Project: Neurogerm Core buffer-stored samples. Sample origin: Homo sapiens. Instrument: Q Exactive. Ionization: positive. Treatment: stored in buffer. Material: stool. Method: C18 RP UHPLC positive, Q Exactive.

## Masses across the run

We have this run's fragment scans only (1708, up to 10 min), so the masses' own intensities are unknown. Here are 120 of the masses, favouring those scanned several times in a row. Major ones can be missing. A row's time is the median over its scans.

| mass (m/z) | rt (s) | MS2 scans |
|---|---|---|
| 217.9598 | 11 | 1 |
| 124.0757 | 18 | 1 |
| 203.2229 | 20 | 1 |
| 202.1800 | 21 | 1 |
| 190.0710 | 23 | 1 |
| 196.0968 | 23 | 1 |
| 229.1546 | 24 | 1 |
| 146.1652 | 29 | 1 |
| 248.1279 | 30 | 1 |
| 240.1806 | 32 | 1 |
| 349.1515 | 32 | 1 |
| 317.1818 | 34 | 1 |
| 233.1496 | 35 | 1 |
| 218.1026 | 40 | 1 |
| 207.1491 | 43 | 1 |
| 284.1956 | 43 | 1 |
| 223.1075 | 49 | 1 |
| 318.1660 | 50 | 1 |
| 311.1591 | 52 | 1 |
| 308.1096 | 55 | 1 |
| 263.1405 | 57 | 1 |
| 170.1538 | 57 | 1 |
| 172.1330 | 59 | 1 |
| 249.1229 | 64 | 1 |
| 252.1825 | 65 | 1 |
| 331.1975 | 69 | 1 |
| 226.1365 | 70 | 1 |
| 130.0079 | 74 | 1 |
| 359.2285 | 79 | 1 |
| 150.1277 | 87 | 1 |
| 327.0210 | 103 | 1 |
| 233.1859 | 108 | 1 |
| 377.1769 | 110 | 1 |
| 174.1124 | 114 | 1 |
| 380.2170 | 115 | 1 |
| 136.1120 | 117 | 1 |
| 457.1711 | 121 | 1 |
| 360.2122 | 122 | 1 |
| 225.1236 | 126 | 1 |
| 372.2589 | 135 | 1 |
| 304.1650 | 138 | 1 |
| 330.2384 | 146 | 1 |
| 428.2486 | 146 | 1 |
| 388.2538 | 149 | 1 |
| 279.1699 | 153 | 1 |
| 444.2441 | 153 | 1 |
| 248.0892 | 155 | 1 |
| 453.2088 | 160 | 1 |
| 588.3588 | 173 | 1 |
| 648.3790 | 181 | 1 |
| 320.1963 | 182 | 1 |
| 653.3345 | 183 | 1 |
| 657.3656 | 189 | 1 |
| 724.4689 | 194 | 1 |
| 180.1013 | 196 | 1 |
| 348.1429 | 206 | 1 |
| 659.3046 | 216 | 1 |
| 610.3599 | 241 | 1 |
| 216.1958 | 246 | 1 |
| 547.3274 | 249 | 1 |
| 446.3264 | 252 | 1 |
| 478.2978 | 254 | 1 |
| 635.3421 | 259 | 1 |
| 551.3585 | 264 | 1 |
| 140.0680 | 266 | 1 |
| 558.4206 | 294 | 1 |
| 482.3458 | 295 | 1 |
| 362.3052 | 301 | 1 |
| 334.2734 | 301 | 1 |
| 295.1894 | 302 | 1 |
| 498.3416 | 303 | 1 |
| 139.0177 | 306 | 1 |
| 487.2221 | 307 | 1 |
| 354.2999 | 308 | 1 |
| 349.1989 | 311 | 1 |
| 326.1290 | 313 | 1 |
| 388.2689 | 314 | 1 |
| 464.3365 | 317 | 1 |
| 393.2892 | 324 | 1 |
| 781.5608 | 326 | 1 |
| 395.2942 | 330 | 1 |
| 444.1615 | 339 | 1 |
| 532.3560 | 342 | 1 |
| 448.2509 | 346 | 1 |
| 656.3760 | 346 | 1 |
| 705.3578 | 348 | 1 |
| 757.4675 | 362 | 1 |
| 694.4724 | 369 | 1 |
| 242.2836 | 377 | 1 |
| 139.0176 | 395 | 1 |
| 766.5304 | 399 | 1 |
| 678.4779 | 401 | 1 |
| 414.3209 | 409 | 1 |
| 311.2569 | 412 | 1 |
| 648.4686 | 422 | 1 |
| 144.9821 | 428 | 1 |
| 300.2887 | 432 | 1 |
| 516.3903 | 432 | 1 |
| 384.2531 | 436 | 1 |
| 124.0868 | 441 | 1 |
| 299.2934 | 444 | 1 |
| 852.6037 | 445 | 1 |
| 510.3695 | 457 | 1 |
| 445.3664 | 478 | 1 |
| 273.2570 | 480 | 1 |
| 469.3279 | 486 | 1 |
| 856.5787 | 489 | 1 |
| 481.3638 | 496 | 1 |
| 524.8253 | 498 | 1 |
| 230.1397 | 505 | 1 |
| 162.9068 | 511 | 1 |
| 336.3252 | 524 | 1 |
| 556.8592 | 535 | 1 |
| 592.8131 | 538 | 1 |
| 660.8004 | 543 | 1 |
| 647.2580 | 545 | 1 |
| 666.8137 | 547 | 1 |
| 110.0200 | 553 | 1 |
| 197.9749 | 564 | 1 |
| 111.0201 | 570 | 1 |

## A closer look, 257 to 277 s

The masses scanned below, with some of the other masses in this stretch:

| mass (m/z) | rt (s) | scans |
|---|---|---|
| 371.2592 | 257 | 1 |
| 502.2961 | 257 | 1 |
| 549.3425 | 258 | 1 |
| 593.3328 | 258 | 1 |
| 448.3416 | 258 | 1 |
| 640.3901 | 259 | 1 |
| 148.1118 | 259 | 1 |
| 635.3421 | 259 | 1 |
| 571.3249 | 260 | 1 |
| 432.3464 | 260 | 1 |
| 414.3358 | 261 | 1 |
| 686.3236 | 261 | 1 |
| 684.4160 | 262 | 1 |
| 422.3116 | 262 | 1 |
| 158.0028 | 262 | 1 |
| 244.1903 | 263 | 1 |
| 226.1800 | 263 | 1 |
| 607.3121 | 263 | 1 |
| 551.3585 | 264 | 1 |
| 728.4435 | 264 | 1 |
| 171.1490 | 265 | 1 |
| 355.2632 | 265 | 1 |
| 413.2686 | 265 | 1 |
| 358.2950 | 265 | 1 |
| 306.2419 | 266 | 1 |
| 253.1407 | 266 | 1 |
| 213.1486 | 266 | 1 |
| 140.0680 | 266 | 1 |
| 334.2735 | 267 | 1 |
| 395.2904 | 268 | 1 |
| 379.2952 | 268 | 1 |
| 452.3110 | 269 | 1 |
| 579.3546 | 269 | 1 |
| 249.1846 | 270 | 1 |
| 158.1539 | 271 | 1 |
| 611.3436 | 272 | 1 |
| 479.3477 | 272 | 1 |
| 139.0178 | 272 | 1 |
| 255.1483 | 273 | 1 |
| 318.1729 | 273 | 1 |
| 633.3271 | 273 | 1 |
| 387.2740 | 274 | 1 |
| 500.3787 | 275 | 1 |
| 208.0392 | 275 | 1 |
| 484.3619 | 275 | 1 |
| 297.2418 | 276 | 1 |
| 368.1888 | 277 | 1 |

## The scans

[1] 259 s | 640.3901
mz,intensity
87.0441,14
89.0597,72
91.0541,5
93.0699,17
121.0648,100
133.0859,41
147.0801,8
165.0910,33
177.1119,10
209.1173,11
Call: [M+NH4]+ of C30H54O13, probably OCCOCCOCCOCCOCCOCCOCCOCCOCCOCCOCCOCCOc1ccccc1. Class: Phenol ethers.
Chance of each structure for C30H54O13 [M+NH4]+: OCCOCCOCCOCCOCCOCCOCCOCCOCCOCCOCCOCCOc1ccccc1 0.75 | none of these 0.25
Peaks: 87.0441 = C4H7O2+ | 89.0597 = C4H9O2+ (*CCOCCO) | 91.0541 = C7H7+ | 93.0699 = C7H9+ | 121.0648 = C8H9O+ (*CCOc1ccccc1) | 133.0859 = C6H13O3+ (*CCOCCOCCO) | 147.0801 = C10H11O+ | 165.0910 = C10H13O2+ (*CCOCCOc1ccccc1) | 177.1119 = C8H17O4+ (*CCOCCOCCOCCO) | 209.1173 = C12H17O3+ (*CCOCCOCCOc1ccccc1)

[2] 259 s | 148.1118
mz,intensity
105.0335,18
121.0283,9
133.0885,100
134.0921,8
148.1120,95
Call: Ion formula C10H14N+; adduct and structure open.

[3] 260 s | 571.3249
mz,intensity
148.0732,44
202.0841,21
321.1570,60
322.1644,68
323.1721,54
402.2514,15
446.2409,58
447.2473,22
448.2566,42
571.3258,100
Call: Ion formula probably C32H44N4NaO4+.
Peaks: 148.0732 = C7H11NNaO+ | 202.0841 = C10H13NNaO2+ | 402.2514 = C24H33N3NaO+ (loss of C8H11NO3) | 446.2409 = C25H33N3NaO3+ (loss of C7H11NO) | 447.2473 = C25H34N3NaO3+• | 448.2566 = C25H35N3NaO3+ (loss of C7H9NO) | 571.3258 = precursor

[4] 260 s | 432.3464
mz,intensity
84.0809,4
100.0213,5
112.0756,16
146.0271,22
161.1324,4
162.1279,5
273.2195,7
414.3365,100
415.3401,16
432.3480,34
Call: Tentatively CC1CNC2C(C)C3C(CC4C5CCC6CC(O)CCC6(C)C5CCC43C)OC2(O)C1 or a related isomer (C27H45NO3, [M+H]+). Class: Steroids and steroid derivatives.
Chance of each structure for C27H45NO3 [M+H]+: CC1CNC2C(C)C3C(CC4C5CCC6CC(O)CCC6(C)C5CCC43C)OC2(O)C1 0.35 | CC1CNC2(CC1O)OC1CC3C4CCC5CC(O)CCC5(C)C4CCC3(C)C1C2C 0.06 | Peimine, CC1CCC2N(C1)CC1C3CC4C(CC(O)C5CC(O)CCC54C)C3CCC1C2(C)O 0.03 | none of these 0.56
Peaks: 112.0756 = C6H10NO+ | 162.1279 = C11H16N+ | 414.3365 = C27H44NO2+ (loss of H2O) | 432.3480 = precursor

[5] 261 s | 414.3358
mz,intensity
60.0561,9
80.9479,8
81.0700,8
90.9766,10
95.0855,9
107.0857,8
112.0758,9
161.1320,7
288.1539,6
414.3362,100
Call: Ion formula probably C27H44NO2+.
Peaks: 81.0700 = C6H9+ | 95.0855 = C7H11+ | 107.0857 = C8H11+ | 112.0758 = C6H10NO+ | 161.1320 = C12H17+ | 414.3362 = precursor

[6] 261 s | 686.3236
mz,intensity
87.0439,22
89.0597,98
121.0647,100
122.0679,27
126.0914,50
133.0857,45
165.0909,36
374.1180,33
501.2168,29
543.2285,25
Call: Low-mass fragments fit 126.0914 C7H12NO+, 89.0597 C4H9O2+, 87.0439 C4H7O2+. Possible markers: 89.0597 (polyethylene glycol unit). Formula: undetermined. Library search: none.

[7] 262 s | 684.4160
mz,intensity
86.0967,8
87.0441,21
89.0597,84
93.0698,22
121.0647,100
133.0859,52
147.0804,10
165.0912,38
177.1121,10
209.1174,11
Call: Tentatively OCCOCCOCCOCCOCCOCCOCCOCCOCCOCCOCCOCCOCCOc1ccccc1 (C32H58O14, [M+NH4]+). Class: Phenol ethers.
Chance of each structure for C32H58O14 [M+NH4]+: OCCOCCOCCOCCOCCOCCOCCOCCOCCOCCOCCOCCOCCOc1ccccc1 0.60 | none of these 0.40
Peaks: 87.0441 = C4H7O2+ | 89.0597 = C4H9O2+ | 93.0698 = C7H9+ | 121.0647 = C8H9O+ | 133.0859 = C6H13O3+ | 147.0804 = C10H11O+ | 165.0912 = C10H13O2+ | 177.1121 = C8H17O4+ | 209.1174 = C12H17O3+

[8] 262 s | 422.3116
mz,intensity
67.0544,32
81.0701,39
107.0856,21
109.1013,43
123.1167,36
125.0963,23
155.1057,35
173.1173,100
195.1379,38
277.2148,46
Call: Likely the lipid MG 18:1;O3 (C21H40O7, [M+NH4]+).
Peaks: 67.0544 = C5H7+ | 81.0701 = C6H9+ | 107.0856 = C8H11+ | 109.1013 = C8H13+ | 123.1167 = C9H15+ | 125.0963 = C8H13O+ | 155.1057 = C9H15O2+ | 173.1173 = C9H17O3+ | 195.1379 = C12H19O2+ | 277.2148 = C18H29O2+

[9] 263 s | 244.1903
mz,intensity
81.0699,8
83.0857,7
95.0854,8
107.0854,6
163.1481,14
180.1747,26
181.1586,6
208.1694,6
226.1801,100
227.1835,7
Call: Likely formula C13H25NO3 ([M+H]+, ion C13H26NO3+). Class: Fatty Acyls.
Chance of each structure for C13H25NO3 [M+H]+: 13-amino-13-oxotridecanoic acid, NC(=O)CCCCCCCCCCCC(=O)O (in silico) 0.21 | none of these 0.79
Peaks: 81.0699 = C6H9+ (loss of C7H17NO3) | 83.0857 = C6H11+ (loss of C7H15NO3) | 95.0854 = C7H11+ (loss of C6H15NO3) | 107.0854 = C8H11+ | 163.1481 = C12H19+ | 180.1747 = C12H22N+ (loss of CH2O2 + H2O) | 181.1586 = C12H21O+ (loss of CH5NO2) | 208.1694 = C13H22NO+ (loss of 2 H2O) | 226.1801 = C13H24NO2+ (loss of H2O)

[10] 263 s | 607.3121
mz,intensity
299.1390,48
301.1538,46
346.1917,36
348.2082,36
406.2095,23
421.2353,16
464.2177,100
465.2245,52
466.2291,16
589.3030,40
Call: Likely formula C33H42N4O7 ([M+H]+, ion C33H43N4O7+). Class: Tetrapyrroles and derivatives.
Peaks: 299.1390 = C17H19N2O3+ | 301.1538 = C17H21N2O3+ | 346.1917 = C22H24N3O+ | 348.2082 = C22H26N3O+ | 406.2095 = C21H30N2O6+• | 464.2177 = C26H30N3O5+ (loss of C7H13NO2) | 465.2245 = C26H31N3O5+• | 589.3030 = C33H41N4O6+ (loss of H2O)

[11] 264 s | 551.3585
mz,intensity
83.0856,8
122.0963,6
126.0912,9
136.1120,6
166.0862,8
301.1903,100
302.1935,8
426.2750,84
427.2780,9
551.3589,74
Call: Ion formula probably C32H47N4O4+.
Peaks: 83.0856 = C6H11+ | 122.0963 = C8H12N+ | 126.0912 = C7H12NO+ | 136.1120 = C9H14N+ | 166.0862 = C9H12NO2+ | 301.1903 = C18H25N2O2+ | 426.2750 = C25H36N3O3+ (loss of C7H11NO) | 551.3589 = precursor

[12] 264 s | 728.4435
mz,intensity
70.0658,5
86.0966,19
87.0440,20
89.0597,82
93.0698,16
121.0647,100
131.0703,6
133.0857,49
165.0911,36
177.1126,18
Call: Tentatively OCCOCCOCCOCCOCCOCCOCCOCCOCCOCCOCCOCCOCCOCCOc1ccccc1 (C34H62O15, [M+NH4]+). Class: Phenol ethers.
Chance of each structure for C34H62O15 [M+NH4]+: OCCOCCOCCOCCOCCOCCOCCOCCOCCOCCOCCOCCOCCOCCOc1ccccc1 0.63 | none of these 0.37
Peaks: 87.0440 = C4H7O2+ | 89.0597 = C4H9O2+ | 93.0698 = C7H9+ | 121.0647 = C8H9O+ | 131.0703 = C6H11O3+ | 133.0857 = C6H13O3+ | 165.0911 = C10H13O2+ | 177.1126 = C8H17O4+

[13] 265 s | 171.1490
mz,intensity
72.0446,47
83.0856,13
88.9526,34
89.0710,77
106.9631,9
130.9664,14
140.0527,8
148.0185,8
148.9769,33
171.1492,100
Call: Ion formula C9H19N2O+; adduct and structure open.
Chance of each structure for C9H18N2O [M+H]+: 3-Cyclohexyl-1,1-dimethylurea, CN(C)C(=O)NC1CCCCC1 0.37 | none of these 0.63
Peaks: 72.0446 = C3H6NO+ (loss of C6H13N) | 83.0856 = C6H11+ (loss of C3H8N2O) | 89.0710 = C3H9N2O+ (loss of C6H10) | 171.1492 = precursor

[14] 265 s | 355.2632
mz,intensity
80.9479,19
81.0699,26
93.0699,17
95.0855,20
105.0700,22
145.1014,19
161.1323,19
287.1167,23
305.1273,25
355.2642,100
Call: Ion formula probably C24H35O2+.
Peaks: 81.0699 = C6H9+ | 93.0699 = C7H9+ | 95.0855 = C7H11+ | 105.0700 = C8H9+ | 145.1014 = C11H13+ | 161.1323 = C12H17+ (loss of C12H18O2) | 355.2642 = precursor

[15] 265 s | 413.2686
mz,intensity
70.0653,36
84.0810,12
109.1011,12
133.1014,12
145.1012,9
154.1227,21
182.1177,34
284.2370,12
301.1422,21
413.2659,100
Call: Low-mass fragments fit 154.1227 C9H16NO+, 145.1012 C11H13+, 133.1014 C10H13+, 109.1011 C8H13+, 84.0810 C5H10N+, 70.0653 C4H8N+. Possible markers: 84.0810 (lysine or pipecolate immonium), 70.0653 (proline immonium). Formula: undetermined. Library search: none.

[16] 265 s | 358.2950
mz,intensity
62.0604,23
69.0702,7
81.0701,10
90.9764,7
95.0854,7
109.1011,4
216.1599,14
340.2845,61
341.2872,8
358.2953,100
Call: Ion formula C20H40NO4+; adduct and structure open.
Peaks: 62.0604 = C2H8NO+ | 69.0702 = C5H9+ | 81.0701 = C6H9+ | 95.0854 = C7H11+ | 109.1011 = C8H13+ | 216.1599 = C11H22NO3+ (loss of C9H18O) | 340.2845 = C20H38NO3+ (loss of H2O) | 358.2953 = precursor

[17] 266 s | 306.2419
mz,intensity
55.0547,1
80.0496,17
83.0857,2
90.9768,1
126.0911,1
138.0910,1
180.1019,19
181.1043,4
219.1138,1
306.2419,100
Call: Ion formula C19H32NO2+; adduct and structure open.
Chance of each structure for C19H32NO2 [M]+: 14-pyridin-1-ium-1-yltetradecanoic acid, O=C(O)CCCCCCCCCCCCC[n+]1ccccc1 0.27 | none of these 0.73
Peaks: 55.0547 = C4H7+ | 80.0496 = C5H6N+ | 83.0857 = C6H11+ | 126.0911 = C7H12NO+ (loss of C12H20O) | 138.0910 = C8H12NO+ (loss of C11H20O) | 180.1019 = C10H14NO2+ (loss of C9H18) | 306.2419 = precursor

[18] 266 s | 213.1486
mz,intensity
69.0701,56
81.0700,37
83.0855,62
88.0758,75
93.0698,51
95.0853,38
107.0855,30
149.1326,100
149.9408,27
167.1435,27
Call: Ion formula C12H21O3+; adduct and structure open.
Peaks: 69.0701 = C5H9+ (loss of C7H12O3) | 81.0700 = C6H9+ (loss of C6H12O3) | 83.0855 = C6H11+ (loss of C6H10O3) | 93.0698 = C7H9+ (loss of C5H12O3) | 95.0853 = C7H11+ (loss of C5H10O3) | 107.0855 = C8H11+ (loss of C4H10O3) | 149.1326 = C11H17+ (loss of CH2O2 + H2O) | 167.1435 = C11H19O+ (loss of CH2O2)

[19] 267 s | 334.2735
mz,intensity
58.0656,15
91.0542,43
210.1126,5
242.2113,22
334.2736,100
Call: Likely formula C21H36NO2 ([M]+, ion C21H36NO2+). Class: Benzene and substituted derivatives.
Chance of each structure for C21H36NO2 [M]+: C[N+](C)(CCCCCCCCCCCC(=O)O)Cc1ccccc1 (in silico) 0.20 | none of these 0.80
Peaks: 58.0656 = C3H8N+ | 91.0542 = C7H7+ | 242.2113 = C14H28NO2+ (loss of C7H8) | 334.2736 = precursor

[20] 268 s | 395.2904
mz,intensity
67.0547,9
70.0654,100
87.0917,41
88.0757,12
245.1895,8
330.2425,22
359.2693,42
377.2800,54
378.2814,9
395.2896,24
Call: Likely formula C22H38N2O4 ([M+H]+, ion C22H39N2O4+).
Peaks: 67.0547 = C5H7+ | 70.0654 = C4H8N+ | 87.0917 = C4H11N2+ | 88.0757 = C4H10NO+ | 245.1895 = C17H25O+ (loss of C5H14N2O3) | 330.2425 = C21H32NO2+ | 359.2693 = C22H35N2O2+ (loss of 2 H2O) | 377.2800 = C22H37N2O3+ (loss of H2O) | 395.2896 = precursor

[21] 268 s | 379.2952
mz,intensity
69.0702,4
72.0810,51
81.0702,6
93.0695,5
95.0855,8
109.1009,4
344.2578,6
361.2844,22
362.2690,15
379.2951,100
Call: Likely formula C22H38N2O3 ([M+H]+, ion C22H39N2O3+).
Peaks: 69.0702 = C5H9+ | 72.0810 = C4H10N+ | 81.0702 = C6H9+ | 93.0695 = C7H9+ | 95.0855 = C7H11+ | 109.1009 = C8H13+ | 344.2578 = C22H34NO2+ (loss of H2O + NH3) | 361.2844 = C22H37N2O2+ (loss of H2O) | 362.2690 = C22H36NO3+ (loss of NH3) | 379.2951 = precursor

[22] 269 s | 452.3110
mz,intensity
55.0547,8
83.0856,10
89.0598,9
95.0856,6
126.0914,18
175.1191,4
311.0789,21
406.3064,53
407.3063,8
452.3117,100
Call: Ion formula probably C24H42N3O5+.
Peaks: 55.0547 = C4H7+ | 83.0856 = C6H11+ | 95.0856 = C7H11+ | 126.0914 = C7H12NO+ | 406.3064 = C23H40N3O3+ (loss of CH2O2) | 452.3117 = precursor

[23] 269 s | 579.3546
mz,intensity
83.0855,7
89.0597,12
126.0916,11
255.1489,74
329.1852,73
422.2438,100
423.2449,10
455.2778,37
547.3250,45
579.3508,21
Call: Likely formula C33H46N4O5 ([M+H]+, ion C33H47N4O5+).
Peaks: 83.0855 = C6H11+ | 126.0916 = C7H12NO+ | 255.1489 = C16H19N2O+ | 329.1852 = C19H25N2O3+ | 422.2438 = C25H32N3O3+ (loss of C8H15NO2) | 547.3250 = C32H43N4O4+ (loss of CH4O) | 579.3508 = precursor

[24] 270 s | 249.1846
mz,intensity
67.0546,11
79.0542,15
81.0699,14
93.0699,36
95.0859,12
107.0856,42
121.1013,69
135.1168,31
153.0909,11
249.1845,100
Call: Ion formula C16H25O2+; adduct and structure open.
Peaks: 67.0546 = C5H7+ (loss of C11H18O2) | 79.0542 = C6H7+ (loss of C10H18O2) | 81.0699 = C6H9+ (loss of C10H16O2) | 93.0699 = C7H9+ (loss of C9H16O2) | 95.0859 = C7H11+ (loss of C9H14O2) | 107.0856 = C8H11+ (loss of C8H14O2) | 121.1013 = C9H13+ (loss of C7H12O2) | 135.1168 = C10H15+ (loss of C6H10O2) | 153.0909 = C9H13O2+ (loss of C7H12) | 249.1845 = precursor

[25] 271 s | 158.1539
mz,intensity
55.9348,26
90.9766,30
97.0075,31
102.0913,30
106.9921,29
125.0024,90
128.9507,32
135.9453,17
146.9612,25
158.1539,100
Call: Ion formula probably C9H20NO+. Much of the strong signal is not assigned to this ion.

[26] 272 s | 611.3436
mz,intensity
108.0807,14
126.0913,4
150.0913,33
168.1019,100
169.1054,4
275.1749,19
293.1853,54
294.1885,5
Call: Ion formula probably C33H47N4O7+. Class: Tetrapyrroles and derivatives. This scan alone may not settle the call.
Peaks: 108.0807 = C7H10N+ | 126.0913 = C7H12NO+ | 150.0913 = C9H12NO+ | 168.1019 = C9H14NO2+ | 275.1749 = C16H23N2O2+ | 293.1853 = C16H25N2O3+

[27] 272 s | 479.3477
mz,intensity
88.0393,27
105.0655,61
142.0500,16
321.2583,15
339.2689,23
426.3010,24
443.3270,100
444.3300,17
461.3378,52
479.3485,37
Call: Likely formula C27H46N2O5 ([M+H]+, ion C27H47N2O5+). Class: Steroids and steroid derivatives.
Peaks: 88.0393 = C3H6NO2+ | 105.0655 = C3H9N2O2+ | 142.0500 = C6H8NO3+ | 321.2583 = C24H33+ | 339.2689 = C24H35O+ | 426.3010 = C27H40NO3+ (loss of 2 H2O + NH3) | 443.3270 = C27H43N2O3+ (loss of 2 H2O) | 461.3378 = C27H45N2O4+ (loss of H2O) | 479.3485 = precursor

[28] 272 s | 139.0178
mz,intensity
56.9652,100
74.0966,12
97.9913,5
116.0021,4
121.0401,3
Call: Reads as inorganic or metal-containing ion.

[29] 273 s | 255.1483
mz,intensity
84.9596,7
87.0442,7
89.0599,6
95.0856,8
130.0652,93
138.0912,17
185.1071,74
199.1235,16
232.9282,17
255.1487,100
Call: Ion formula C16H19N2O+; adduct and structure open. Class: Indoles and derivatives.
Peaks: 95.0856 = C7H11+ (loss of C9H8N2O) | 130.0652 = C9H8N+ (loss of C7H11NO) | 138.0912 = C8H12NO+ (loss of C8H7N) | 185.1071 = C12H13N2+ (loss of C4H6O) | 199.1235 = C13H15N2+ (loss of C3H4O) | 255.1487 = precursor

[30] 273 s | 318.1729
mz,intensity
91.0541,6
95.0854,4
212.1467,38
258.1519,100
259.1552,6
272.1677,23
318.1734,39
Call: Likely formula C15H27NO4S ([M+H]+, ion C15H28NO4S+). Class: Carboxylic acids and derivatives.
Peaks: 91.0541 = C7H7+ | 212.1467 = C12H22NS+ (loss of C3H6O4) | 258.1519 = C13H24NO2S+ (loss of C2H4O2) | 272.1677 = C14H26NO2S+ (loss of CH2O2) | 318.1734 = precursor

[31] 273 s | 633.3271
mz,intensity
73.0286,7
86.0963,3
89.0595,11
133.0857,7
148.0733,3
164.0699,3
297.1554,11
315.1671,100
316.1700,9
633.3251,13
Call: Ion formula probably C33H46N4NaO7+. This ion alone may not settle the call.
Peaks: 73.0286 = C3H5O2+ | 297.1554 = C13H21N4O4+ | 633.3251 = precursor

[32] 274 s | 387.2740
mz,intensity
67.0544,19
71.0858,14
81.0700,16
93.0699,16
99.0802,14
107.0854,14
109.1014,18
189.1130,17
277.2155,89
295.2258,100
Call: Likely formula C21H38O6 ([M+H]+, ion C21H39O6+).
Peaks: 67.0544 = C5H7+ | 71.0858 = C5H11+ | 81.0700 = C6H9+ | 93.0699 = C7H9+ | 99.0802 = C6H11O+ | 107.0854 = C8H11+ | 109.1014 = C8H13+ | 189.1130 = C9H17O4+ (loss of C12H22O2) | 277.2155 = C18H29O2+ | 295.2258 = C18H31O3+ (loss of C3H8O3)

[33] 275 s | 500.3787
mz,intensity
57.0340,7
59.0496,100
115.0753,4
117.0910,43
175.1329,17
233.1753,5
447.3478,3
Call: [M+NH4]+ of C24H50O9, probably PPG (8), CC(O)COC(C)COC(C)COC(C)COC(C)COC(C)COC(C)COC(C)CO. Class: Organooxygen compounds.
Chance of each structure for C24H50O9 [M+NH4]+: PPG (8), CC(O)COC(C)COC(C)COC(C)COC(C)COC(C)COC(C)COC(C)CO 0.72 | CC(O)COC(C)COC(C)COC(C)COCC(C)OCC(C)OCC(C)OCC(C)O 0.06 | none of these 0.22
Peaks: 57.0340 = C3H5O+ | 59.0496 = C3H7O+ | 117.0910 = C6H13O2+ | 175.1329 = C9H19O3+ | 233.1753 = C12H25O4+

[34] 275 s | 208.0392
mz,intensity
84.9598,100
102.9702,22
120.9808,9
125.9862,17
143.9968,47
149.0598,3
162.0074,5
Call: Probably not a sample metabolite as such: calcium adduct ion, CaC7H10N3O2+.

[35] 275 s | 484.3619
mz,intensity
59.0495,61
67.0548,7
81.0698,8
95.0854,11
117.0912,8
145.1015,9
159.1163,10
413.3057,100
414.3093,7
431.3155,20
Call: Likely formula C27H46O6 ([M+NH4]+, ion C27H50NO6+). Class: Steroids and steroid derivatives.
Chance of each structure for C27H46O6 [M+NH4]+: CC(CCC(O)C(C)C(=O)O)C1CCC2C3C(O)CC4CC(O)CCC4(C)C3CC(O)C12C 0.18 | COCCOC(=O)CCC(C)C1CCC2C3C(O)CC4CC(O)CCC4(C)C3CC(O)C12C 0.10 | CC(CC(O)CC(C)C1CCC2C3C(O)CC4CC(O)CCC4(C)C3CC(O)C12C)C(=O)O 0.07 | CC(CCC(O)C(C)C1CCC2C3C(O)CC4CC(O)CCC4(C)C3CC(O)C12C)C(=O)O 0.07 | CC(CCCC(CO)C(=O)O)C1CCC2C3C(O)CC4CC(O)CCC4(C)C3CC(O)C12C 0.06 | none of these 0.52
Peaks: 59.0495 = C3H7O+ | 67.0548 = C5H7+ | 81.0698 = C6H9+ | 95.0854 = C7H11+ | 117.0912 = C6H13O2+ | 145.1015 = C11H13+ | 159.1163 = C12H15+ | 413.3057 = C27H41O3+ | 431.3155 = C27H43O4+ (loss of 2 H2O + NH3)

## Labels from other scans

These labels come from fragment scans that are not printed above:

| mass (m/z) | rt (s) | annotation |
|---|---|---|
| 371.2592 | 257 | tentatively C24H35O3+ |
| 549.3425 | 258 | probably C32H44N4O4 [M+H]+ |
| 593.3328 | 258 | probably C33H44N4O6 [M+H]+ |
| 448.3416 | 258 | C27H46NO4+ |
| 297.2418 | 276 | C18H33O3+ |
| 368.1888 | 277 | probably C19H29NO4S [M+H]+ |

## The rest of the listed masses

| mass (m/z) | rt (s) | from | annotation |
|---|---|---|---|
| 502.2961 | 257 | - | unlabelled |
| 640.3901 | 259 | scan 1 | likely OCCOCCOCCOCCOCCOCCOCCOCCOCCOCCOCCOCCOc1ccccc1, C30H54O13 [M+NH4]+, usually a lab contaminant |
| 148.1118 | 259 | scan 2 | C10H14N+ |
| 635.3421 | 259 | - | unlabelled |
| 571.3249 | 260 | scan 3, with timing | probably [M+Na]+ of the molecule that gives 549.3425 (C32H44N4O4) |
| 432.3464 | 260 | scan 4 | tentatively CC1CNC2C(C)C3C(CC4C5CCC6CC(O)CCC6(C)C5CCC43C)OC2(O)C1 or an isomer, C27H45NO3 [M+H]+ |
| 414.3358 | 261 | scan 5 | tentatively C27H44NO2+ |
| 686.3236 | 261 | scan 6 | unlabelled |
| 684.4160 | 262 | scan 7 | tentatively OCCOCCOCCOCCOCCOCCOCCOCCOCCOCCOCCOCCOCCOc1ccccc1, C32H58O14 [M+NH4]+, usually a lab contaminant |
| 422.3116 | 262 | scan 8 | likely MG 18:1;O3, C21H40O7 [M+NH4]+ |
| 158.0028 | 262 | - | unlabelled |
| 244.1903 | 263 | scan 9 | probably C13H25NO3 [M+H]+ |
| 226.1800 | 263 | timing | probably [M+H-H2O]+ of the molecule that gives 244.1903 (C13H25NO3) |
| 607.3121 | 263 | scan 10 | probably C33H42N4O7 [M+H]+ |
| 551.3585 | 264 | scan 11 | tentatively C32H47N4O4+ |
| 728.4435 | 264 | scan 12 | tentatively OCCOCCOCCOCCOCCOCCOCCOCCOCCOCCOCCOCCOCCOCCOc1ccccc1, C34H62O15 [M+NH4]+, usually a lab contaminant |
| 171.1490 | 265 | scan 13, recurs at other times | C9H19N2O+ (perhaps background, or a peak's tail) |
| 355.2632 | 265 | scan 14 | tentatively C24H35O2+ |
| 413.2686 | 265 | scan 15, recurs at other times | unlabelled (perhaps background, or a peak's tail) |
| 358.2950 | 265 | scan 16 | C20H40NO4+ |
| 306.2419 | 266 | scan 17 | C19H32NO2+ |
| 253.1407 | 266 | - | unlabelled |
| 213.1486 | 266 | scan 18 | C12H21O3+ |
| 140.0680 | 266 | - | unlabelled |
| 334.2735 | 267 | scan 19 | probably C21H36NO2 [M]+ |
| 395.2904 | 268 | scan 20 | probably C22H38N2O4 [M+H]+ |
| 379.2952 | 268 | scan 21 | probably C22H38N2O3 [M+H]+ |
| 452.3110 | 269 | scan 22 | tentatively C24H42N3O5+ |
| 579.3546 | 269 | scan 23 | probably C33H46N4O5 [M+H]+ |
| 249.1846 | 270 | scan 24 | C16H25O2+ |
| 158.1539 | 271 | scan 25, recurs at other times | tentatively C9H20NO+ (the spectrum may be mixed) (perhaps background, or a peak's tail) |
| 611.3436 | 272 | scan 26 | tentatively C33H47N4O7+ |
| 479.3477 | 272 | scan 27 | probably C27H46N2O5 [M+H]+ |
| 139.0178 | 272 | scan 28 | probably an inorganic or metal-containing ion |
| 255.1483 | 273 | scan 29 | C16H19N2O+ |
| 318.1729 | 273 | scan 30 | probably C15H27NO4S [M+H]+ |
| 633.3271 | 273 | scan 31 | tentatively C33H46N4NaO7+ |
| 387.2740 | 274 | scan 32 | probably C21H38O6 [M+H]+ |
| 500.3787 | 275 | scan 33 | likely PPG (8), C24H50O9 [M+NH4]+, usually a lab contaminant |
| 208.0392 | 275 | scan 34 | probably a calcium adduct ion |
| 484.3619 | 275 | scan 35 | probably C27H46O6 [M+NH4]+ |

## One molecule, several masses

- At 258 s, 2 masses probably come from one molecule, C32H44N4O4: 549.3425 [M+H]+ and 571.3249 [M+Na]+.
- At 263 s, 2 masses probably come from one molecule, C13H25NO3: 244.1903 [M+H]+ and 226.1800 [M+H-H2O]+.